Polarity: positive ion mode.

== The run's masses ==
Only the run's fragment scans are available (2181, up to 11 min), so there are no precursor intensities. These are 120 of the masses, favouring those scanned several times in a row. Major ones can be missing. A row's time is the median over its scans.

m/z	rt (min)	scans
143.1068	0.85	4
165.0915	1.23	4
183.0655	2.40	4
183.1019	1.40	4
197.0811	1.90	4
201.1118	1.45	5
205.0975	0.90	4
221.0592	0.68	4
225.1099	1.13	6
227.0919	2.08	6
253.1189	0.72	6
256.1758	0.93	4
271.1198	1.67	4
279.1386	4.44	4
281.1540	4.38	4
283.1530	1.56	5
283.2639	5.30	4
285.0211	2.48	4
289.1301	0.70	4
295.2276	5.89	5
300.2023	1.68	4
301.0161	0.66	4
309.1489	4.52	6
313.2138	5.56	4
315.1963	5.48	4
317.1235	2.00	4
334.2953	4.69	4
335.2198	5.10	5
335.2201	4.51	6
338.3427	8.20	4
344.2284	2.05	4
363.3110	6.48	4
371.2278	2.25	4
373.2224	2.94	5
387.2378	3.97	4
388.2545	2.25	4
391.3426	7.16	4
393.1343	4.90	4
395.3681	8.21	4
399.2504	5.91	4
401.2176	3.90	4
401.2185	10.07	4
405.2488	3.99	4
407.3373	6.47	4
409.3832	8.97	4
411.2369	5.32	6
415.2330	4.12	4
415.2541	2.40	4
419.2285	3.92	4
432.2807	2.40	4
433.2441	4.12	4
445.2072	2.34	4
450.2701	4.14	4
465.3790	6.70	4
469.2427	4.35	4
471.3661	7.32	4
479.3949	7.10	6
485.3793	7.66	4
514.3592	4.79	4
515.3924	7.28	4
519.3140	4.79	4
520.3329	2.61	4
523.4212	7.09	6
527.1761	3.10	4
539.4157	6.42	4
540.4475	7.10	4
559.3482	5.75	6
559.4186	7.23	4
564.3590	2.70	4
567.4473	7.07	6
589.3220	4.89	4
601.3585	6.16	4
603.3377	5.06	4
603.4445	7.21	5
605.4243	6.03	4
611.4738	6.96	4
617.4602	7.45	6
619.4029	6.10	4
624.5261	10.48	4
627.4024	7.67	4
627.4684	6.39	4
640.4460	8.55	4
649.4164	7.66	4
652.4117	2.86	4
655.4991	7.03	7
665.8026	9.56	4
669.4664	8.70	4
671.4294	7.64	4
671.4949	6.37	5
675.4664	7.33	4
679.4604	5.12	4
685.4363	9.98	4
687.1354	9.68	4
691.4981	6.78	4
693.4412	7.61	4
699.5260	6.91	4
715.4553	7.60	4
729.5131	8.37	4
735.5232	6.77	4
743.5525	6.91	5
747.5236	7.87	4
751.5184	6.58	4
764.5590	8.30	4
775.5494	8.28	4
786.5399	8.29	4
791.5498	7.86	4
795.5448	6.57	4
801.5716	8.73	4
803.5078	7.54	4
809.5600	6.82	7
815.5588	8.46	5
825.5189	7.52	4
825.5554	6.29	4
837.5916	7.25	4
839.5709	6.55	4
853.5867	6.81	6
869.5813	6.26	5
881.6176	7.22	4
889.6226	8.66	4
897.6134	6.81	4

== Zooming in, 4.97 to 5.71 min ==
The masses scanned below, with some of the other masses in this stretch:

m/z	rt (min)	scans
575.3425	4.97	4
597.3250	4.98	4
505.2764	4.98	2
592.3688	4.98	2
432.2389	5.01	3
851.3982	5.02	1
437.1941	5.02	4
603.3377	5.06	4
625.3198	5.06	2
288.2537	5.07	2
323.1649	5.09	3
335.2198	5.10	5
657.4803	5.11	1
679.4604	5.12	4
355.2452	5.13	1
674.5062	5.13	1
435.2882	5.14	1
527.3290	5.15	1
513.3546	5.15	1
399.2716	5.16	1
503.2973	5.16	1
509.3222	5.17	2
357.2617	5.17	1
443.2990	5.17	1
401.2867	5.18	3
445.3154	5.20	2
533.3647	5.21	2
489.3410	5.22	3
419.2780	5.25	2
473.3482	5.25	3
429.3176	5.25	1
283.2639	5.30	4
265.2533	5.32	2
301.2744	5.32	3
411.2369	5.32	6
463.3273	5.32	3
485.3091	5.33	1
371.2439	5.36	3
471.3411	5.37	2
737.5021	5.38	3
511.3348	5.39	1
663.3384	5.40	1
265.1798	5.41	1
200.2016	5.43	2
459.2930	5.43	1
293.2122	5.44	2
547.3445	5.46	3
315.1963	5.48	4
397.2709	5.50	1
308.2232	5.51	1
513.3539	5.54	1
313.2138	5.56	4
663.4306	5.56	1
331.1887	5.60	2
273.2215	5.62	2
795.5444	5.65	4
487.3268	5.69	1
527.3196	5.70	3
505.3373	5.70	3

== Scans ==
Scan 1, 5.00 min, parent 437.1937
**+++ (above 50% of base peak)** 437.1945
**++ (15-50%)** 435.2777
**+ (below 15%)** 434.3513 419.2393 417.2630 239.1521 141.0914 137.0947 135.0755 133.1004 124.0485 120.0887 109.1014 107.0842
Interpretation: Ion formula probably C24H30NaO6+. This scan alone may not settle the call.

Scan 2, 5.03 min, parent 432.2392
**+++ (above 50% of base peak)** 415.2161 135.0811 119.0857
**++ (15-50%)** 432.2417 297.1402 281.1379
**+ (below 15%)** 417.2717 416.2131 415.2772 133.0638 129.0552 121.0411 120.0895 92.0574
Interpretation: Fragments: 135.0811 C9H11O+, 119.0857 C9H11+. Ion formula probably C24H34NO6+. Confidence 0.73.

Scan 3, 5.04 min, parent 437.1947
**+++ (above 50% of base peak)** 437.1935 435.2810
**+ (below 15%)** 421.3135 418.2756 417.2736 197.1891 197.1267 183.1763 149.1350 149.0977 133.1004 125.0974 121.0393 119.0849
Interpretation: Ion formula probably C24H30NaO6+. This scan alone may not settle the call.

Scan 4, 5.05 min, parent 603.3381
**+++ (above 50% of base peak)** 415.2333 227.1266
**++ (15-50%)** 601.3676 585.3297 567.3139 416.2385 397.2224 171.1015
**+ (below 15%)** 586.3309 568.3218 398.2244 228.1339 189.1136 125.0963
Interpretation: Ion formula probably C30H51O12+.

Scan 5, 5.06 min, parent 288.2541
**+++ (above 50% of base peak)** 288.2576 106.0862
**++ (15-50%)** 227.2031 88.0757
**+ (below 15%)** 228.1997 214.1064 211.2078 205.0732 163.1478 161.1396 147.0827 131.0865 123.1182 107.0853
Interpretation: Fragments with one fitting formula: 106.0862 C4H12NO2+, 88.0757 C4H10NO+.

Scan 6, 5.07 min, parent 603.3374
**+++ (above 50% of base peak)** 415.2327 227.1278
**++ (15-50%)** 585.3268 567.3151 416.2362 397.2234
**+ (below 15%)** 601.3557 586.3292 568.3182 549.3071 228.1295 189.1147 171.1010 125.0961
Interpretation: Ion formula probably C30H51O12+.

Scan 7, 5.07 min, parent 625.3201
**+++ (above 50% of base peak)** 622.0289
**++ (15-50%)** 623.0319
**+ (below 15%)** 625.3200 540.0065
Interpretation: Ion formula probably C30H50NaO12+. This ion alone may not settle the call. Much of the strong signal is not assigned to this ion.

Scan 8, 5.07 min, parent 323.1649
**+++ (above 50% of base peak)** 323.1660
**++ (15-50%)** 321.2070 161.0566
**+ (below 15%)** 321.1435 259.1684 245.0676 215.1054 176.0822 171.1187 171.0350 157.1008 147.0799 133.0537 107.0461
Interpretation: Fragments with one fitting formula: 157.1008 C12H13+.

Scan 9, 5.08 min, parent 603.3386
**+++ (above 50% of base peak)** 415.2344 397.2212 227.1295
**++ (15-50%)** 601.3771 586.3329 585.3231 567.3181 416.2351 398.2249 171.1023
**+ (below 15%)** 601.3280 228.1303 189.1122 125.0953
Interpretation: Ion formula probably C30H51O12+. This ion alone may not settle the call.

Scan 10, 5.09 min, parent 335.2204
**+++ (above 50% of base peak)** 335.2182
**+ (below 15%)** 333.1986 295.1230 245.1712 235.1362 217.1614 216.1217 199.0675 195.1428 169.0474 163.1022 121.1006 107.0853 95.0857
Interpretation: Ion formula probably C18H32NaO4+. This scan alone may not settle the call.

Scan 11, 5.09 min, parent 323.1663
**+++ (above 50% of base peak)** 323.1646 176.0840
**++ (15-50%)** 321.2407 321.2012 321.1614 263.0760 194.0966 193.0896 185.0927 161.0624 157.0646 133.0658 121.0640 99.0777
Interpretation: Not annotated.

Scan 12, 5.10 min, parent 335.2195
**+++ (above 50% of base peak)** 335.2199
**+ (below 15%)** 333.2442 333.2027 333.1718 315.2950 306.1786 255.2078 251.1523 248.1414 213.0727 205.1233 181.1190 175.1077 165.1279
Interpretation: Assigned product ions: 181.1190 C9H18NaO2+, 165.1279 C11H17O+. Ion formula probably C18H32NaO4+.

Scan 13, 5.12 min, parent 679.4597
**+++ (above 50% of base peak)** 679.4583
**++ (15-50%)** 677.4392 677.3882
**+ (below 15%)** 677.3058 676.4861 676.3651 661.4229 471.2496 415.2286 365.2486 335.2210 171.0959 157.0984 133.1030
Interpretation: Ion formula probably C33H68NaO12+. This ion alone may not settle the call.

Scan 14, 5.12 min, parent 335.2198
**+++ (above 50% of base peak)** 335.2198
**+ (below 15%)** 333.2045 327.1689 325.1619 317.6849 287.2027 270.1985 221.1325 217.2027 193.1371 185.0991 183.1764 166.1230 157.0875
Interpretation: Ion formula probably C18H32NaO4+. This scan alone may not settle the call.

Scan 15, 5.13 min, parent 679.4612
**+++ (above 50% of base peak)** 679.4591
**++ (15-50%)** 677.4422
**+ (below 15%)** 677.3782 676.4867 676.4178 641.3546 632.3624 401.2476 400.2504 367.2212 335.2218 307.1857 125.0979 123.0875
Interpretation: Ion formula probably C33H68NaO12+. This ion alone may not settle the call.

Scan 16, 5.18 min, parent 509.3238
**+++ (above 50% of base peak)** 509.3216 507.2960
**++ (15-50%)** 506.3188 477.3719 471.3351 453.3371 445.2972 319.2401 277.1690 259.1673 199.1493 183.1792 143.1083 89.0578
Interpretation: Ion formula probably C30H46NaO5+. Much of the strong signal is not assigned to this ion.

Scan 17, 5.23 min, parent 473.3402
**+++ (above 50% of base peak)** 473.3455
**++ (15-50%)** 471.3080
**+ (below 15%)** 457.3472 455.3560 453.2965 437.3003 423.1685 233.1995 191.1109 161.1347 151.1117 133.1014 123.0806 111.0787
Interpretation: Fragments with one fitting formula: 151.1117 C10H15O+, 133.1014 C10H13+, 123.0806 C8H11O+.

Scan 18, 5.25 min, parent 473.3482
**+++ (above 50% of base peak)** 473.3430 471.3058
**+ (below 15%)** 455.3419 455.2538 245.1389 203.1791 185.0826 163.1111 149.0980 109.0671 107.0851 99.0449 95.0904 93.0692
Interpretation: Fragments with one fitting formula: 107.0851 C8H11+, 93.0692 C7H9+.

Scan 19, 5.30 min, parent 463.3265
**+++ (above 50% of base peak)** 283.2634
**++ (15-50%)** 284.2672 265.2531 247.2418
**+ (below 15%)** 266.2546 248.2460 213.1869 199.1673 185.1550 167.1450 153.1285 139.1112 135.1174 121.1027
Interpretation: Likely formula C24H46O8 ([M+H]+, ion C24H47O8+). Confidence 0.97. Class: Fatty Acyls.

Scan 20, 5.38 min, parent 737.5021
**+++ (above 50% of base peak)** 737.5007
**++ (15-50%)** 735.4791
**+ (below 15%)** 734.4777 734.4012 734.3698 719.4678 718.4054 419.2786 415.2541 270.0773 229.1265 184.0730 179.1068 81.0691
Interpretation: Ion formula C36H74NaO13+; adduct and structure open. This ion alone may not settle the call.

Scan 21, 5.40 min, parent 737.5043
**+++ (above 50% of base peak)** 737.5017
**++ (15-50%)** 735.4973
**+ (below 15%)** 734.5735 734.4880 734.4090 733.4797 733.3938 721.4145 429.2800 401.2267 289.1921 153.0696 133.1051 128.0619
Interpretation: Ion formula probably C36H74NaO13+. This ion alone may not settle the call.

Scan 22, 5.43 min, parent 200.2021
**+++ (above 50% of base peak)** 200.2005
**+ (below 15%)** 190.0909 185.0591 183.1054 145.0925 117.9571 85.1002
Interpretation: Ion formula probably C12H26NO+. This scan alone may not settle the call.

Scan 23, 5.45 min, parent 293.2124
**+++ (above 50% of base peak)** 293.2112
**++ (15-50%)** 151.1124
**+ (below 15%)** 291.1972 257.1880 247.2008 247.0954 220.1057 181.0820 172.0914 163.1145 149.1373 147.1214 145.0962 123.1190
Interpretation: Ion formula C18H29O3+; adduct and structure open. This scan alone may not settle the call. Confidence 0.96.
Ranked candidates for C18H28O3 [M+H]+: 13% Mueggelone, CCC=CCC1OC1C=CC1CCCCCCCC(=O)O1; 6% 12,13(S)-EOTrE, CCC=CCC1OC1=CC=CCCCCCCCC(=O)O; 81% other

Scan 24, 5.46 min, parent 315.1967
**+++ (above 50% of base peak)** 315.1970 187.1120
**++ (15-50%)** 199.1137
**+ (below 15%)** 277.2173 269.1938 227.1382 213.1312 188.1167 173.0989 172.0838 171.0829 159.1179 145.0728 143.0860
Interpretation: Tentatively CC(C)c1ccc2c(c1)C(=O)CC1C(C)(C(=O)O)CCCC21C or a related isomer (C20H26O3, [M+H]+). This scan alone may not settle the call. Confidence 0.54.
Ranked candidates for C20H26O3 [M+H]+: 39% CC(C)c1ccc2c(c1)C(=O)CC1C(C)(C(=O)O)CCCC21C; 61% other

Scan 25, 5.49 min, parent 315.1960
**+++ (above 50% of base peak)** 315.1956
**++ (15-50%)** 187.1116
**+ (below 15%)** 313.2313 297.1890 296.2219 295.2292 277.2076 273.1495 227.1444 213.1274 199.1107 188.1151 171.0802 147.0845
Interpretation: Assigned ions: 213.1274 C15H17O+, 199.1107 C14H15O+, 187.1116 C13H15O+, 171.0802 C12H11O+. Likely CC(C)c1ccc2c(c1)C(=O)CC1C(C)(C(=O)O)CCCC21C or a close isomer (C20H26O3, [M+H]+). Confidence 0.75. Class: Prenol lipids.
Ranked candidates for C20H26O3 [M+H]+: 43% CC(C)c1ccc2c(c1)C(=O)CC1C(C)(C(=O)O)CCCC21C; 6% CC(C)c1ccc2c(c1)C(=O)C(O)C1C(C)(C=O)CCCC21C; 51% other

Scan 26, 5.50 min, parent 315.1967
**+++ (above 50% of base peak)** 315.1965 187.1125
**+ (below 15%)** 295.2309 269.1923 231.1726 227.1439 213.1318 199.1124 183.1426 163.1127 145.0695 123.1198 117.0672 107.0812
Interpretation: Peaks explained: 227.1439 C16H19O+, 199.1124 C14H15O+, 187.1125 C13H15O+. Likely formula C20H26O3 ([M+H]+, ion C20H27O3+). Confidence 0.88. Class: Prenol lipids.
Ranked candidates for C20H26O3 [M+H]+: 43% CC(C)c1ccc2c(c1)C(=O)CC1C(C)(C(=O)O)CCCC21C; 12% CC(C)c1ccc2c(c1)C(=O)CC1C(C)(OC=O)CCCC21C; 45% other

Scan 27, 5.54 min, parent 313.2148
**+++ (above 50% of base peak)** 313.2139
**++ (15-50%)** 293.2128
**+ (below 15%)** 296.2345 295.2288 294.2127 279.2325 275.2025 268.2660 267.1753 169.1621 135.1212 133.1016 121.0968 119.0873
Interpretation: Fragments with one fitting formula: 133.1016 C10H13+, 121.0968 C4H13N2O2+.

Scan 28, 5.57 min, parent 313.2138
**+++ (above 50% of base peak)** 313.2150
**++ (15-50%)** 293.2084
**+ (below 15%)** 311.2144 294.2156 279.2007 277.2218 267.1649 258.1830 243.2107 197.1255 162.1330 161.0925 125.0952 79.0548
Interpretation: Fragments with one fitting formula: 161.0925 C6H13N2O3+, 79.0548 C6H7+.

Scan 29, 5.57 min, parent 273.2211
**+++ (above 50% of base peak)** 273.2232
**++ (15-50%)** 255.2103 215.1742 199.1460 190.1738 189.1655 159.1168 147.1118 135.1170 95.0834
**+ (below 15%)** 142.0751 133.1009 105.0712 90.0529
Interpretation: Losses from the precursor: H2O to 255.2103. Fragments with one fitting formula: 159.1168 C12H15+, 135.1170 C10H15+, 133.1009 C10H13+.

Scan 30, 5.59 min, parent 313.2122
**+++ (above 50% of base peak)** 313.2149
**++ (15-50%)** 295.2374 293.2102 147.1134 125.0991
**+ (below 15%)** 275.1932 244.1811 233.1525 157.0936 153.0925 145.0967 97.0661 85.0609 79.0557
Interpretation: Fragments with one fitting formula: 145.0967 C6H13N2O2+.

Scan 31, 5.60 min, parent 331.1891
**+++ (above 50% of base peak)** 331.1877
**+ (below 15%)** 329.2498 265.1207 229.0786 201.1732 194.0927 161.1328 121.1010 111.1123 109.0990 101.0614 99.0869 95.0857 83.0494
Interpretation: Ion formula probably C18H28NaO4+. This scan alone may not settle the call.

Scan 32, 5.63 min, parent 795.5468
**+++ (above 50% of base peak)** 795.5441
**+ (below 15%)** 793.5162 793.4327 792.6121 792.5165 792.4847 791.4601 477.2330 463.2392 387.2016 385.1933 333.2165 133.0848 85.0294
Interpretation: Ion formula probably C39H80NaO14+. This ion alone may not settle the call.

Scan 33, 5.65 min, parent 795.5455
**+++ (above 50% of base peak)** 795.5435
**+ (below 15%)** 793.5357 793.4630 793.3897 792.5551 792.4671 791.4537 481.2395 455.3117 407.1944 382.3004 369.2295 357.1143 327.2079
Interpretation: Ion formula probably C39H80NaO14+. This ion alone may not settle the call.

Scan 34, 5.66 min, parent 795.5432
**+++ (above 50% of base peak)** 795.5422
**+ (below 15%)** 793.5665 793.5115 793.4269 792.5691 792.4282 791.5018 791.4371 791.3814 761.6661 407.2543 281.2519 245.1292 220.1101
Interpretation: Ion formula probably C39H80NaO14+. This ion alone may not settle the call.

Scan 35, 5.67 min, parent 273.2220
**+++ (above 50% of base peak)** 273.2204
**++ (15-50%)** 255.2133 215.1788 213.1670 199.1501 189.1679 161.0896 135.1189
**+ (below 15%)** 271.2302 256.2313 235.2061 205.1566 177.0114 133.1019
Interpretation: Fragment formulas: 235.2061 C16H27O+, 215.1788 C16H23+, 133.1019 C10H13+. Ion formula probably C19H29O+.

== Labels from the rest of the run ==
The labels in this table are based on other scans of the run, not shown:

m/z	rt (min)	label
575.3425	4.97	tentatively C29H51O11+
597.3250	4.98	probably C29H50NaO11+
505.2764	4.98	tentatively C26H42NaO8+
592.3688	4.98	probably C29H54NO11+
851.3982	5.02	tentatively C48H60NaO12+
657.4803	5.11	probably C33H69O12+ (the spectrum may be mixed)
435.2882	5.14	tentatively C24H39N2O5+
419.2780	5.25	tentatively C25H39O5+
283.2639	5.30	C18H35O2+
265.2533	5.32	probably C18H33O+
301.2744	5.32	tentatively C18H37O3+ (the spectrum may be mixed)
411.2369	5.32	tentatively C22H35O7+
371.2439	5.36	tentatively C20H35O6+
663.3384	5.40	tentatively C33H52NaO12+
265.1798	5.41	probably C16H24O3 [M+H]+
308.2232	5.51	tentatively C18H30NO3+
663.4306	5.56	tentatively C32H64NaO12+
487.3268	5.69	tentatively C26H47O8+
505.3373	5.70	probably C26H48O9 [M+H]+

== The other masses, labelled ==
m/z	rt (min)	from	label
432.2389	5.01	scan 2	tentatively C24H34NO6+
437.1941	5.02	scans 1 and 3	tentatively C24H30NaO6+
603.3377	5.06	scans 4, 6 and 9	tentatively C30H51O12+
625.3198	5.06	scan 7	tentatively C30H50NaO12+ (the spectrum may be mixed)
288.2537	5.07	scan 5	unassigned
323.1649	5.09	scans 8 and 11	unassigned
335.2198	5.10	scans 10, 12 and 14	tentatively C18H32NaO4+
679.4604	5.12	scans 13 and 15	tentatively C33H68NaO12+
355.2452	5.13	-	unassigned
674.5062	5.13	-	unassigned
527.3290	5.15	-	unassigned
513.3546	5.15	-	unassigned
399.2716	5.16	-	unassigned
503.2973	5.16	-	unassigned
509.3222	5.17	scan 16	tentatively C30H46NaO5+ (the spectrum may be mixed)
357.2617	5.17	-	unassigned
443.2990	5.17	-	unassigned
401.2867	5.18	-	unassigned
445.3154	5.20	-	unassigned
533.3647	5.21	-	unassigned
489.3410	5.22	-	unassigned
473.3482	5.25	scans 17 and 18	unassigned
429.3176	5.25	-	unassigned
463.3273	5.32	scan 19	probably C24H46O8 [M+H]+
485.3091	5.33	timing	probably [M+Na]+ of the molecule that gives 463.3273 (C24H46O8)
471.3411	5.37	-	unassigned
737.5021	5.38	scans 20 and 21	probably C36H74NaO13+
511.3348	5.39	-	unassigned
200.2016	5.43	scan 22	tentatively C12H26NO+
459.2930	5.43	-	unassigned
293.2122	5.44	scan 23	probably C18H29O3+
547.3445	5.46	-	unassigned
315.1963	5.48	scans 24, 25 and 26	likely CC(C)c1ccc2c(c1)C(=O)CC1C(C)(C(=O)O)CCCC21C or an isomer, C20H26O3 [M+H]+
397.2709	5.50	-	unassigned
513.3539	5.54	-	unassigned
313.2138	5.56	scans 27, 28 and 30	unassigned
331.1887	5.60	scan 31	tentatively C18H28NaO4+
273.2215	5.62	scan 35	tentatively C19H29O+
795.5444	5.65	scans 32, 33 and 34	tentatively C39H80NaO14+
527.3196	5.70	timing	probably [M+Na]+ of the molecule that gives 505.3373 (C26H48O9)

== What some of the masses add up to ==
- At 5.32 min, 2 masses probably come from one molecule, C24H46O8: 463.3273 [M+H]+ and 485.3091 [M+Na]+.
- At 5.70 min, 2 masses probably come from one molecule, C26H48O9: 505.3373 [M+H]+ and 527.3196 [M+Na]+.